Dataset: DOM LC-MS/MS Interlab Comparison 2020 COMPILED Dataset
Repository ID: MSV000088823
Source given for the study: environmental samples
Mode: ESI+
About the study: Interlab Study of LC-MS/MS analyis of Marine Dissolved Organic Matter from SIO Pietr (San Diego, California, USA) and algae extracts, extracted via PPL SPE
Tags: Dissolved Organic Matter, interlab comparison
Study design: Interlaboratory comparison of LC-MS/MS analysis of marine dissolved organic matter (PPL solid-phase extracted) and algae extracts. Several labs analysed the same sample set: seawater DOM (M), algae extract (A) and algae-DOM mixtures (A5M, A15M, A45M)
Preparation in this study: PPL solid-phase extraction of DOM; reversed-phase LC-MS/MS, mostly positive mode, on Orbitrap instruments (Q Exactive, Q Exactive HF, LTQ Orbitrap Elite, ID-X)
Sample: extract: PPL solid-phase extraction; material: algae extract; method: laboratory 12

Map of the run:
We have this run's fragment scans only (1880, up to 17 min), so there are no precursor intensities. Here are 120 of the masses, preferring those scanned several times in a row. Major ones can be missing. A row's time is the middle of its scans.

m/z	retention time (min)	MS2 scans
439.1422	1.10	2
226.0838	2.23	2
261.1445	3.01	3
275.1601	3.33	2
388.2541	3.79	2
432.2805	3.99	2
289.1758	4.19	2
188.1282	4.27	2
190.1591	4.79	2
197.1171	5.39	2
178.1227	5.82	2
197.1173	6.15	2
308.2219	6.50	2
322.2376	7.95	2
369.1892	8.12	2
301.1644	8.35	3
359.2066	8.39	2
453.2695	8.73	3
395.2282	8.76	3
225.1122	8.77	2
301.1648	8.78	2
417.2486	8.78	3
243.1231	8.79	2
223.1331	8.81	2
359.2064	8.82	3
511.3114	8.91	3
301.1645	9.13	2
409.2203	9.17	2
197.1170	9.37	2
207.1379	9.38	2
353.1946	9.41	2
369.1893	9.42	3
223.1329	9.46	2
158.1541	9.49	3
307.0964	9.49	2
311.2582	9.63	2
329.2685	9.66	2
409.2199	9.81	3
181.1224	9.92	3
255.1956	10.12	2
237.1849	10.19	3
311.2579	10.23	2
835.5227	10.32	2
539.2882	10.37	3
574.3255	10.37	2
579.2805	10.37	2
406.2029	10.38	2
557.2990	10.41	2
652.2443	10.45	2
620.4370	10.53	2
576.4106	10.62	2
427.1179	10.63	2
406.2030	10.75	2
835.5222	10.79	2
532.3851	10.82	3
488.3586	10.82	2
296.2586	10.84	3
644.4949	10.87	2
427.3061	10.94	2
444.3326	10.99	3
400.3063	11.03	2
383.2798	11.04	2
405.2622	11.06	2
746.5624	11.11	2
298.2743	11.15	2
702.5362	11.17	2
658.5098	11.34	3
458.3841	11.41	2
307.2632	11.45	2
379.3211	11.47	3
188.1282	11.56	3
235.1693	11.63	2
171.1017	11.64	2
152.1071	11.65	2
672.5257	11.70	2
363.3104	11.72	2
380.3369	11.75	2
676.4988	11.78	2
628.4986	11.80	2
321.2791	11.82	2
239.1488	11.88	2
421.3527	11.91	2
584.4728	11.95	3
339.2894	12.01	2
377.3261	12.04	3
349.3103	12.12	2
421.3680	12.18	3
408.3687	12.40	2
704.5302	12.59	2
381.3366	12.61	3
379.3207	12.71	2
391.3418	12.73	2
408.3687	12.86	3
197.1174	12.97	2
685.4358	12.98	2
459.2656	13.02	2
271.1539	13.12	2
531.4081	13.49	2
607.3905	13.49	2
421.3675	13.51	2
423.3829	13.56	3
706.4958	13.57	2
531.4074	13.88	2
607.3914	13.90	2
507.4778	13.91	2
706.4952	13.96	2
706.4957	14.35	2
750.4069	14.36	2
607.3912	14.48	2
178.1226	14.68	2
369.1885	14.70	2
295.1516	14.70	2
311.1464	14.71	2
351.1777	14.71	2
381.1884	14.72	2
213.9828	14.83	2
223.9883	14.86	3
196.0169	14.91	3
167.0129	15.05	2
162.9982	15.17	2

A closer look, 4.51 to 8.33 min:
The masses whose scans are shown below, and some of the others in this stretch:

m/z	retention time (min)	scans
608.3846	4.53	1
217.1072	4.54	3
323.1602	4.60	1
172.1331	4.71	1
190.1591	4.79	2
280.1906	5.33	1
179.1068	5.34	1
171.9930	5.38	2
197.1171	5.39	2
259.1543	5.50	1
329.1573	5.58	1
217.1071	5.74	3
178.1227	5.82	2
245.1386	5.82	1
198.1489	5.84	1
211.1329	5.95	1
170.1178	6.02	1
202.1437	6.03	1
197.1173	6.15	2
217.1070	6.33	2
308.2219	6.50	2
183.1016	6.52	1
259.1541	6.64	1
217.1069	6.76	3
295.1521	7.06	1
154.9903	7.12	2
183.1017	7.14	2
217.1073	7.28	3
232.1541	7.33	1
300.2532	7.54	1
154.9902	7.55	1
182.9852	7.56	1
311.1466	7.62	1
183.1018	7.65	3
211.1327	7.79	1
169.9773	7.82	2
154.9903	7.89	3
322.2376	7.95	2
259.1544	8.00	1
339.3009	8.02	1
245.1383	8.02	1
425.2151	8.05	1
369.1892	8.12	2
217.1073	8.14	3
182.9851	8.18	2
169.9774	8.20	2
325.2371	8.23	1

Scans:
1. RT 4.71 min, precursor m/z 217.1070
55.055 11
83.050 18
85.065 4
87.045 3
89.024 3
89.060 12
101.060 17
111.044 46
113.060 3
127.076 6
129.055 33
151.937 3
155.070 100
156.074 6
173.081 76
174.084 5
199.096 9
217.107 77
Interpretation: Tentatively Lactone G (AA-DEG), O=C1CCCCC(=O)OCCOCCO1 or a related isomer (C10H16O5, [M+H]+).
Structure candidates for C10H16O5 [M+H]+, most likely first: Lactone G (AA-DEG), O=C1CCCCC(=O)OCCOCCO1: 0.42; not listed: 0.58
Fragment ions: 55.055 = C4H7+; 83.050 = C5H7O+; 89.060 = C4H9O2+; 101.060 = C5H9O2+; 111.044 = C6H7O2+; 127.076 = C7H11O2+ (loss of C3H6O3); 129.055 = C6H9O3+ (loss of C4H8O2); 155.070 = C8H11O3+ (loss of C2H6O2); 173.081 = C8H13O4+ (loss of C2H4O); 199.096 = C10H15O4+ (loss of H2O); 217.107 = C10H17O5+ precursor

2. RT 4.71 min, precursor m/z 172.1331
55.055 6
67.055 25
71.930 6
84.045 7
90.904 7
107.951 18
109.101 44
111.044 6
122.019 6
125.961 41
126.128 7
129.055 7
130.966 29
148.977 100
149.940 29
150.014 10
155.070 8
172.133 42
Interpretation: C9H18NO2+; most likely C9H14O2 as [M+NH4]+. No structure assigned. Some main peaks are unassigned, so the spectrum may be mixed.

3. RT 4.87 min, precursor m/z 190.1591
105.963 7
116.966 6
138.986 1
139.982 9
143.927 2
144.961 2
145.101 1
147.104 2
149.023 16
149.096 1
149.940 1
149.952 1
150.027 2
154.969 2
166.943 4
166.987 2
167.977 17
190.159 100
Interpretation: Tentative composition C13H20N+. A better scan would help confirm this.

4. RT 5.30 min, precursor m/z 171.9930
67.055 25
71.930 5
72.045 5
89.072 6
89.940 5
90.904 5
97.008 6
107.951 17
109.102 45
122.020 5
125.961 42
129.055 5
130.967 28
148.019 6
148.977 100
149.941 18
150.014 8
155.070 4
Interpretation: Likely inorganic or metal-containing ion.

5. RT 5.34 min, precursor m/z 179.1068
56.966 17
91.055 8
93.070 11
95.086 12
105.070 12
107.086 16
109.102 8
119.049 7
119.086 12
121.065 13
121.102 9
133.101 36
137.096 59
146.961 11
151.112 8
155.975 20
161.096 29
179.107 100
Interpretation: C11H15O2+; most likely C11H14O2 as [M+H]+. No structure assigned. Class: Organooxygen compounds.
Structure candidates for C11H14O2 [M+H]+, most likely first: 3-acetyl-2,4,4-trimethylcyclohexa-2,5-dien-1-one, CC(=O)C1=C(C)C(=O)C=CC1(C)C: 0.16; 2,6-dimethyl-6-(2-oxopropyl)cyclohexa-2,4-dien-1-one, CC(=O)CC1(C)C=CC=C(C)C1=O: 0.10; 5-acetyl-4,6,6-trimethylcyclohexa-2,4-dien-1-one, CC(=O)C1=C(C)C=CC(=O)C1(C)C: 0.07; not listed: 0.67
Fragment ions: 91.055 = C7H7+ (loss of C4H8O2); 93.070 = C7H9+ (loss of C4H6O2); 95.086 = C7H11+ (loss of C4H4O2); 105.070 = C8H9+ (loss of C3H6O2); 107.086 = C8H11+ (loss of C3H4O2); 109.102 = C8H13+ (loss of C3H2O2); 119.049 = C8H7O+ (loss of C3H8O); 119.086 = C9H11+ (loss of C2H4O2); 121.065 = C8H9O+ (loss of C3H6O); 151.112 = C10H15O+ (loss of CO); 161.096 = C11H13O+ (loss of H2O); 179.107 = C11H15O2+ precursor

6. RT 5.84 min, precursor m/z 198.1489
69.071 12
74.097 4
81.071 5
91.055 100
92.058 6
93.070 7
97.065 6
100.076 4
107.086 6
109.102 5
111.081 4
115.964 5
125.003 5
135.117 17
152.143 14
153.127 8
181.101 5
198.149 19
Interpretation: Ion formula C11H20NO2+; adduct and structure open. A better scan would help confirm this.
Fragment ions: 69.071 = C5H9+; 74.097 = C4H12N+; 81.071 = C6H9+; 91.055 = C7H7+; 93.070 = C7H9+; 97.065 = C6H9O+; 100.076 = C5H10NO+ (loss of C6H10O); 107.086 = C8H11+ (loss of C3H9NO2); 109.102 = C8H13+ (loss of C3H7NO2); 152.143 = C10H18N+ (loss of CH2O2); 153.127 = C10H17O+ (loss of CH3NO); 198.149 = C11H20NO2+ precursor

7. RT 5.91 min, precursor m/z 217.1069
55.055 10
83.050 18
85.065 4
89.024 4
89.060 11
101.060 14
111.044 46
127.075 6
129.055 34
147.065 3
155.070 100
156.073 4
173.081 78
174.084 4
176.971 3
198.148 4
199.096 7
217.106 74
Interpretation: Tentatively Lactone G (AA-DEG), O=C1CCCCC(=O)OCCOCCO1 or a related isomer (C10H16O5, [M+H]+).
Structure candidates for C10H16O5 [M+H]+, most likely first: Lactone G (AA-DEG), O=C1CCCCC(=O)OCCOCCO1: 0.41; not listed: 0.59
Fragment ions: 55.055 = C4H7+; 83.050 = C5H7O+; 89.060 = C4H9O2+; 101.060 = C5H9O2+; 111.044 = C6H7O2+; 127.075 = C7H11O2+ (loss of C3H6O3); 129.055 = C6H9O3+ (loss of C4H8O2); 155.070 = C8H11O3+ (loss of C2H6O2); 173.081 = C8H13O4+ (loss of C2H4O); 199.096 = C10H15O4+ (loss of H2O); 217.106 = C10H17O5+ precursor

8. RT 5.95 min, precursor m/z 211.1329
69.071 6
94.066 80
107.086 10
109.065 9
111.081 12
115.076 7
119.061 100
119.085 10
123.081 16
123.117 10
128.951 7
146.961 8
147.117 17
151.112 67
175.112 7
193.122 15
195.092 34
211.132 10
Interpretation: C12H19O3+; most likely C12H18O3 as [M+H]+. No structure assigned. Some main peaks are unassigned, so the spectrum may be mixed.

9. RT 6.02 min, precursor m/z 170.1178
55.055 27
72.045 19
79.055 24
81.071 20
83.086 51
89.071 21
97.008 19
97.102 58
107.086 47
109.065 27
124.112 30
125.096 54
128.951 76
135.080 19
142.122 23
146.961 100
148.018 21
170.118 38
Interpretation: Ion formula C9H16NO2+; adduct and structure open. Possibly formed in the source.
Fragment ions: 55.055 = C4H7+; 72.045 = C3H6NO+ (loss of C6H10O); 79.055 = C6H7+ (loss of C3H9NO2); 81.071 = C6H9+ (loss of C3H7NO2); 83.086 = C6H11+ (loss of C3H5NO2); 97.102 = C7H13+ (loss of C2H3NO2); 107.086 = C8H11+ (loss of CH5NO2); 109.065 = C7H9O+ (loss of C2H7NO); 124.112 = C8H14N+ (loss of CH2O2); 135.080 = C9H11O+ (loss of H2O + NH3); 142.122 = C8H16NO+ (loss of CO); 170.118 = C9H16NO2+ precursor

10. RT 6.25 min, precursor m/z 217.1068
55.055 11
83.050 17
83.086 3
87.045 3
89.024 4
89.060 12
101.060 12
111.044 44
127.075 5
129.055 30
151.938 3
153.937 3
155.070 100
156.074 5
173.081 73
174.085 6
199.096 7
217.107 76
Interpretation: Tentatively Lactone G (AA-DEG), O=C1CCCCC(=O)OCCOCCO1 or a related isomer (C10H16O5, [M+H]+).
Structure candidates for C10H16O5 [M+H]+, most likely first: Lactone G (AA-DEG), O=C1CCCCC(=O)OCCOCCO1: 0.41; not listed: 0.59
Fragment ions: 55.055 = C4H7+; 83.050 = C5H7O+; 89.024 = C3H5O3+; 89.060 = C4H9O2+; 101.060 = C5H9O2+; 111.044 = C6H7O2+; 127.075 = C7H11O2+ (loss of C3H6O3); 129.055 = C6H9O3+ (loss of C4H8O2); 155.070 = C8H11O3+ (loss of C2H6O2); 173.081 = C8H13O4+ (loss of C2H4O); 199.096 = C10H15O4+ (loss of H2O); 217.107 = C10H17O5+ precursor

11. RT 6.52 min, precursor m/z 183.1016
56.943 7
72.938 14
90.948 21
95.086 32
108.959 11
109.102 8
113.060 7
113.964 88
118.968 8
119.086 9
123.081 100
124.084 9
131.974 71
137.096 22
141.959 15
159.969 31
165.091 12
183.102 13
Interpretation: C10H15O3+; most likely C10H14O3 as [M+H]+. No structure assigned. Some main peaks are unassigned, so the spectrum may be mixed.

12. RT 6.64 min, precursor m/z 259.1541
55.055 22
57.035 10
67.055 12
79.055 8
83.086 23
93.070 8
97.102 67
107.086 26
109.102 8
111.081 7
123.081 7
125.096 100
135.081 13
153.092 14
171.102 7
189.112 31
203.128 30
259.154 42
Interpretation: C13H23O5+; most likely C13H22O5 as [M+H]+. No structure assigned.
Structure candidates for C13H22O5 [M+H]+, most likely first: COC(=O)CCCCCCCC(=O)OCC1CO1 (in silico): 0.05; 9-[(3-methyloxiran-2-yl)methoxy]-9-oxononanoic acid, CC1OC1COC(=O)CCCCCCCC(=O)O: 0.04; 10-(oxiran-2-ylmethoxy)-10-oxodecanoic acid, O=C(O)CCCCCCCCC(=O)OCC1CO1: 0.03; not listed: 0.88
Fragment ions: 55.055 = C4H7+; 57.035 = C3H5O+; 67.055 = C5H7+; 79.055 = C6H7+; 83.086 = C6H11+; 93.070 = C7H9+; 97.102 = C7H13+; 107.086 = C8H11+; 109.102 = C8H13+; 111.081 = C7H11O+; 135.081 = C9H11O+; 153.092 = C9H13O2+; 171.102 = C9H15O3+ (loss of C4H8O2); 189.112 = C9H17O4+ (loss of C4H6O); 203.128 = C10H19O4+ (loss of C3H4O); 259.154 = C13H23O5+ precursor

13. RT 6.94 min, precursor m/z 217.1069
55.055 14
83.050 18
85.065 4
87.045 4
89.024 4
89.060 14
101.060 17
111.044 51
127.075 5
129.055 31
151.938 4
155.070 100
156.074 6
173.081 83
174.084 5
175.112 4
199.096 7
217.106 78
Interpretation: Tentatively Lactone G (AA-DEG), O=C1CCCCC(=O)OCCOCCO1 or a related isomer (C10H16O5, [M+H]+).
Structure candidates for C10H16O5 [M+H]+, most likely first: Lactone G (AA-DEG), O=C1CCCCC(=O)OCCOCCO1: 0.41; not listed: 0.59
Fragment ions: 55.055 = C4H7+; 83.050 = C5H7O+; 85.065 = C5H9O+; 87.045 = C4H7O2+; 89.024 = C3H5O3+; 89.060 = C4H9O2+; 101.060 = C5H9O2+; 111.044 = C6H7O2+; 127.075 = C7H11O2+ (loss of C3H6O3); 129.055 = C6H9O3+ (loss of C4H8O2); 155.070 = C8H11O3+ (loss of C2H6O2); 173.081 = C8H13O4+ (loss of C2H4O); 217.106 = C10H17O5+ precursor

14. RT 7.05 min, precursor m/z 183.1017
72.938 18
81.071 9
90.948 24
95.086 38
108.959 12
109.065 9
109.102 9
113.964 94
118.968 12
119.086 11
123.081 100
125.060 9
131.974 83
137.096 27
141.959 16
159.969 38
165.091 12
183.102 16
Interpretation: C10H15O3+; most likely C10H14O3 as [M+H]+. No structure assigned. Some main peaks are unassigned, so the spectrum may be mixed.

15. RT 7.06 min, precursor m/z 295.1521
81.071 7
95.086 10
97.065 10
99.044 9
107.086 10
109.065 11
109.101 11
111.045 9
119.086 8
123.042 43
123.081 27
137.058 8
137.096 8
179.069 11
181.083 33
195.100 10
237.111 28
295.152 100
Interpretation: Tentative composition C14H24NaO5+. A better scan would help confirm this.
Fragment ions: 81.071 = C6H9+; 95.086 = C7H11+; 97.065 = C6H9O+; 99.044 = C5H7O2+; 107.086 = C8H11+; 109.065 = C7H9O+; 109.101 = C8H13+; 111.045 = C6H7O2+; 119.086 = C9H11+; 123.042 = C5H8NaO2+; 137.058 = C6H10NaO2+; 179.069 = C8H12NaO3+; 181.083 = C8H14NaO3+; 195.100 = C9H16NaO3+; 237.111 = C11H18NaO4+ (loss of C3H6O); 295.152 = C14H24NaO5+ precursor

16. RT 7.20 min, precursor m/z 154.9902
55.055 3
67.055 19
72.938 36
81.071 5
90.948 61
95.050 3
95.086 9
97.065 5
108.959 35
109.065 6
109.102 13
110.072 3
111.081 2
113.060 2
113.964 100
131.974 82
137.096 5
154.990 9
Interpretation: Likely iron adduct ion: FeC4H7N2O+.

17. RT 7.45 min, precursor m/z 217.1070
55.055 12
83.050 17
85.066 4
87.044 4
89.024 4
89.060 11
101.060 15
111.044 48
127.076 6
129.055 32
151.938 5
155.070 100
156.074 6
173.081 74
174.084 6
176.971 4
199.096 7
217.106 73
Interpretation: Tentatively Lactone G (AA-DEG), O=C1CCCCC(=O)OCCOCCO1 or a related isomer (C10H16O5, [M+H]+).
Structure candidates for C10H16O5 [M+H]+, most likely first: Lactone G (AA-DEG), O=C1CCCCC(=O)OCCOCCO1: 0.41; not listed: 0.59
Fragment ions: 55.055 = C4H7+; 83.050 = C5H7O+; 89.024 = C3H5O3+; 89.060 = C4H9O2+; 101.060 = C5H9O2+; 111.044 = C6H7O2+; 127.076 = C7H11O2+ (loss of C3H6O3); 129.055 = C6H9O3+ (loss of C4H8O2); 155.070 = C8H11O3+ (loss of C2H6O2); 173.081 = C8H13O4+ (loss of C2H4O); 217.106 = C10H17O5+ precursor

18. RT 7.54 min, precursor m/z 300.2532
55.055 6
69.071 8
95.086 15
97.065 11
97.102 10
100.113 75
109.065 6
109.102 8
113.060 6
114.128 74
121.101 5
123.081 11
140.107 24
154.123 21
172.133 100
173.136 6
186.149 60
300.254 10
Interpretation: Tentative composition C17H34NO3+.
Fragment ions: 55.055 = C4H7+; 69.071 = C5H9+; 95.086 = C7H11+; 97.065 = C6H9O+; 97.102 = C7H13+; 100.113 = C6H14N+; 109.065 = C7H9O+; 109.102 = C8H13+; 113.060 = C6H9O2+; 114.128 = C7H16N+; 140.107 = C8H14NO+; 154.123 = C9H16NO+; 172.133 = C9H18NO2+; 186.149 = C10H20NO2+; 300.254 = C17H34NO3+ precursor

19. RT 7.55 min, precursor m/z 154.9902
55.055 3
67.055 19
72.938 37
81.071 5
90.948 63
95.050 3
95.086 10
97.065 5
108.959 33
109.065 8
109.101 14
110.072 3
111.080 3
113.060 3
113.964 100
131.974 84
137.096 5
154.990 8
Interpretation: Likely iron adduct ion: FeC4H7N2O+.

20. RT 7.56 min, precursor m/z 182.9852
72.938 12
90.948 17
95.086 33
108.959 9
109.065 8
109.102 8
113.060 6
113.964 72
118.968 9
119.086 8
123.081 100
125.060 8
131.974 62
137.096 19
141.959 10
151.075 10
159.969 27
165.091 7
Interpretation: Likely inorganic or metal-containing ion.

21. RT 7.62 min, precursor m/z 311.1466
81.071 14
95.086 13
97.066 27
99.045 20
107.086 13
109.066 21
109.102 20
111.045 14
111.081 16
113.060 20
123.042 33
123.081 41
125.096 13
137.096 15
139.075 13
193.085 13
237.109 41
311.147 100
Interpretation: Tentative composition C14H24NaO6+.
Fragment ions: 81.071 = C6H9+; 95.086 = C7H11+; 97.066 = C6H9O+; 99.045 = C5H7O2+; 107.086 = C8H11+; 109.066 = C7H9O+; 109.102 = C8H13+; 111.045 = C6H7O2+; 111.081 = C7H11O+; 113.060 = C6H9O2+; 123.042 = C5H8NaO2+; 139.075 = C8H11O2+; 193.085 = C9H14NaO3+; 237.109 = C11H18NaO4+ (loss of C3H6O2); 311.147 = C14H24NaO6+ precursor

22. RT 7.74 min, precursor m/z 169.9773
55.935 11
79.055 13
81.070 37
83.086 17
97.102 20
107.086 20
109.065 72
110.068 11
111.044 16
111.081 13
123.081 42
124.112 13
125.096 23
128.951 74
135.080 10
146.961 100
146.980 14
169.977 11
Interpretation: Likely inorganic or metal-containing ion. A better scan would help confirm this.

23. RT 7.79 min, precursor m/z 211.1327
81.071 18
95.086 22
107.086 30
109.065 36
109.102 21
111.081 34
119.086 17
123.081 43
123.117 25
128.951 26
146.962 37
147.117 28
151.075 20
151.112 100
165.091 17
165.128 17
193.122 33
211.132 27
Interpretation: C12H19O3+; most likely C12H18O3 as [M+H]+. No structure assigned.
Structure candidates for C12H18O3 [M+H]+, most likely first: Jasmonic acid, CCC=CCC1C(=O)CCC1CC(=O)O: 0.14; not listed: 0.86
Fragment ions: 81.071 = C6H9+; 95.086 = C7H11+; 107.086 = C8H11+; 109.065 = C7H9O+; 109.102 = C8H13+; 111.081 = C7H11O+; 119.086 = C9H11+ (loss of C3H8O3); 147.117 = C11H15+ (loss of CH2O2 + H2O); 151.075 = C9H11O2+ (loss of C3H8O); 151.112 = C10H15O+ (loss of C2H4O2); 165.091 = C10H13O2+ (loss of C2H6O); 165.128 = C11H17O+ (loss of CH2O2); 193.122 = C12H17O2+ (loss of H2O); 211.132 = C12H19O3+ precursor

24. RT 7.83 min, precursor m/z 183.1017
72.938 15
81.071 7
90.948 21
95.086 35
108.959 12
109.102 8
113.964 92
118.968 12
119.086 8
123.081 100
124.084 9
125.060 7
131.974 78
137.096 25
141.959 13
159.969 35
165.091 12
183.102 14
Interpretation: C10H15O3+; most likely C10H14O3 as [M+H]+. No structure assigned. Some main peaks are unassigned, so the spectrum may be mixed.

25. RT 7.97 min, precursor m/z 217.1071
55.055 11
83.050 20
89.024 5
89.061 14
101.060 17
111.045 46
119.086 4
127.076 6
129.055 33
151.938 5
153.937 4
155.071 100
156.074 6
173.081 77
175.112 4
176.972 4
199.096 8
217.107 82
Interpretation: Tentatively Lactone G (AA-DEG), O=C1CCCCC(=O)OCCOCCO1 or a related isomer (C10H16O5, [M+H]+).
Structure candidates for C10H16O5 [M+H]+, most likely first: Lactone G (AA-DEG), O=C1CCCCC(=O)OCCOCCO1: 0.41; not listed: 0.59
Fragment ions: 55.055 = C4H7+; 83.050 = C5H7O+; 89.024 = C3H5O3+; 89.061 = C4H9O2+; 101.060 = C5H9O2+; 111.045 = C6H7O2+; 127.076 = C7H11O2+ (loss of C3H6O3); 129.055 = C6H9O3+ (loss of C4H8O2); 155.071 = C8H11O3+ (loss of C2H6O2); 173.081 = C8H13O4+ (loss of C2H4O); 199.096 = C10H15O4+ (loss of H2O); 217.107 = C10H17O5+ precursor

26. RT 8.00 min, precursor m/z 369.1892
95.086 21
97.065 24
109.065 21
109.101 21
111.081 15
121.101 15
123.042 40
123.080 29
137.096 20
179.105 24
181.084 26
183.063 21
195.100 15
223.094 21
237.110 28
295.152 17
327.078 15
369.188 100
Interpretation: C17H30NaO7+; most likely C17H30O7 as [M+Na]+. No structure assigned.
Fragment ions: 95.086 = C7H11+; 97.065 = C6H9O+; 109.065 = C7H9O+; 109.101 = C8H13+; 111.081 = C7H11O+; 123.042 = C5H8NaO2+; 179.105 = C9H16NaO2+; 181.084 = C8H14NaO3+; 183.063 = C7H12NaO4+; 195.100 = C9H16NaO3+; 223.094 = C10H16NaO4+; 237.110 = C11H18NaO4+; 295.152 = C14H24NaO5+ (loss of C3H6O2); 369.188 = C17H30NaO7+ precursor

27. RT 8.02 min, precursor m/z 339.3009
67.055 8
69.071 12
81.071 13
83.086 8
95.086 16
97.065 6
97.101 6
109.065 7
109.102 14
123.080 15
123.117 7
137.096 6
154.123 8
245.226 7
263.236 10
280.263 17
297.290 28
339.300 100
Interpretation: Tentative composition C20H39N2O2+. A better scan would help confirm this.
Fragment ions: 67.055 = C5H7+; 69.071 = C5H9+; 81.071 = C6H9+; 83.086 = C6H11+; 95.086 = C7H11+; 97.065 = C6H9O+; 97.101 = C7H13+; 109.065 = C7H9O+; 109.102 = C8H13+; 154.123 = C9H16NO+; 245.226 = C18H29+; 263.236 = C18H31O+ (loss of C2H8N2O); 280.263 = C18H34NO+ (loss of C2H5NO); 297.290 = C18H37N2O+ (loss of C2H2O); 339.300 = C20H39N2O2+ precursor

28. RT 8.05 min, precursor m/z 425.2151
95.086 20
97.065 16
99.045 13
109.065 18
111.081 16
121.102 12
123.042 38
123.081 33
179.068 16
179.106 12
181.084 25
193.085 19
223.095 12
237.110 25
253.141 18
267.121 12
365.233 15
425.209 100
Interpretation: By mass alone: 99.045 C5H7O2+, 95.086 C7H11+. Formula candidates: C20H34NaO8+ 0.14. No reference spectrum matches.

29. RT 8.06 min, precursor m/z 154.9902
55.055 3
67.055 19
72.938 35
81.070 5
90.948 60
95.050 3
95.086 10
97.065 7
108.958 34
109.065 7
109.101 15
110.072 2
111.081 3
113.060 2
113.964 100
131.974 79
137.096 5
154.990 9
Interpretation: Likely iron adduct ion: FeC4H7N2O+.

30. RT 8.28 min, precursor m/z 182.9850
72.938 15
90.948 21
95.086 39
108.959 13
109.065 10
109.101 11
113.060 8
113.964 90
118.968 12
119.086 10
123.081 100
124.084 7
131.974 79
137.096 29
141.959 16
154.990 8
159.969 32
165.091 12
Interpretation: Likely inorganic or metal-containing ion.

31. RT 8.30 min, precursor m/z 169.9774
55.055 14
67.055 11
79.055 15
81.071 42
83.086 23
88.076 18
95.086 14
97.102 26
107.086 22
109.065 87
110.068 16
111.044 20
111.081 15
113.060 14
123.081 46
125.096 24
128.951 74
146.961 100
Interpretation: Likely inorganic or metal-containing ion. A better scan would help confirm this.

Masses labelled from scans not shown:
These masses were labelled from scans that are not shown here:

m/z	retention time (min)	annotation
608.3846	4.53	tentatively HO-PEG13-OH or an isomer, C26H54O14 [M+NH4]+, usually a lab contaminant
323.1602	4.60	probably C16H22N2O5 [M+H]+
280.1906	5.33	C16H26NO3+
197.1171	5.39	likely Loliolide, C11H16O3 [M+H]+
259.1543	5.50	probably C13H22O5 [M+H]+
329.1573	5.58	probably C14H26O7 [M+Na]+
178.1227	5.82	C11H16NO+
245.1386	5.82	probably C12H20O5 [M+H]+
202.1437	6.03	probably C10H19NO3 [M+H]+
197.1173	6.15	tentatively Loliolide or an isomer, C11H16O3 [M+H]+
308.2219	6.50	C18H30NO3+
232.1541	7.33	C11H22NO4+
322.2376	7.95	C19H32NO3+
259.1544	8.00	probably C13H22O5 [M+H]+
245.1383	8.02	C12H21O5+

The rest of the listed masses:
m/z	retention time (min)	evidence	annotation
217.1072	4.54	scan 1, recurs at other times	tentatively Lactone G (AA-DEG) or an isomer, C10H16O5 [M+H]+, usually a lab contaminant (perhaps background, or a peak's tail)
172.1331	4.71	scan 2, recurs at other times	probably C9H14O2 [M+NH4]+ (the spectrum may be mixed) (perhaps background, or a peak's tail)
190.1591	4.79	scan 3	tentatively C13H20N+
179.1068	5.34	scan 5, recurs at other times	probably C11H14O2 [M+H]+ (perhaps background, or a peak's tail)
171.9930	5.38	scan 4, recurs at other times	probably an inorganic or metal-containing ion (perhaps background, or a peak's tail)
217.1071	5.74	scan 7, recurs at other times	tentatively Lactone G (AA-DEG) or an isomer, C10H16O5 [M+H]+, usually a lab contaminant (perhaps background, or a peak's tail)
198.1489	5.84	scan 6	probably C11H20NO2+
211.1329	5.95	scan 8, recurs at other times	probably C12H18O3 [M+H]+ (the spectrum may be mixed) (perhaps background, or a peak's tail)
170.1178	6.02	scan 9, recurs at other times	C9H16NO2+ (perhaps background, or a peak's tail)
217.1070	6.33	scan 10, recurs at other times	tentatively Lactone G (AA-DEG) or an isomer, C10H16O5 [M+H]+, usually a lab contaminant (perhaps background, or a peak's tail)
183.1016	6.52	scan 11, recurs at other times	probably C10H14O3 [M+H]+ (the spectrum may be mixed) (perhaps background, or a peak's tail)
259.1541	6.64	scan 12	probably C13H22O5 [M+H]+
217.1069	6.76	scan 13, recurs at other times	tentatively Lactone G (AA-DEG) or an isomer, C10H16O5 [M+H]+, usually a lab contaminant (perhaps background, or a peak's tail)
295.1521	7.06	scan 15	tentatively C14H24NaO5+
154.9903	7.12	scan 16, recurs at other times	probably an iron adduct ion (perhaps background, or a peak's tail)
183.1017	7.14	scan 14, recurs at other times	probably C10H14O3 [M+H]+ (the spectrum may be mixed) (perhaps background, or a peak's tail)
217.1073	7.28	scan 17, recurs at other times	tentatively Lactone G (AA-DEG) or an isomer, C10H16O5 [M+H]+, usually a lab contaminant (perhaps background, or a peak's tail)
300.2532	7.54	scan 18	tentatively C17H34NO3+
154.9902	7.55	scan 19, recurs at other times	probably an iron adduct ion (perhaps background, or a peak's tail)
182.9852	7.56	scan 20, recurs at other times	probably an inorganic or metal-containing ion (perhaps background, or a peak's tail)
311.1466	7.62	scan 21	tentatively C14H24NaO6+
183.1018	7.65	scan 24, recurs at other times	probably C10H14O3 [M+H]+ (the spectrum may be mixed) (perhaps background, or a peak's tail)
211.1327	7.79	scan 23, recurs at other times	probably C12H18O3 [M+H]+ (perhaps background, or a peak's tail)
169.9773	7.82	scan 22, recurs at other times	probably an inorganic or metal-containing ion (perhaps background, or a peak's tail)
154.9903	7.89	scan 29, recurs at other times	probably an iron adduct ion (perhaps background, or a peak's tail)
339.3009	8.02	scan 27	tentatively C20H39N2O2+
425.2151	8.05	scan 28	no label
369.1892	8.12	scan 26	probably C17H30O7 [M+Na]+
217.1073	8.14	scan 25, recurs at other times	tentatively Lactone G (AA-DEG) or an isomer, C10H16O5 [M+H]+, usually a lab contaminant (perhaps background, or a peak's tail)
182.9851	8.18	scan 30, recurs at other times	probably an inorganic or metal-containing ion (perhaps background, or a peak's tail)
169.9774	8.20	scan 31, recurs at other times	probably an inorganic or metal-containing ion (perhaps background, or a peak's tail)
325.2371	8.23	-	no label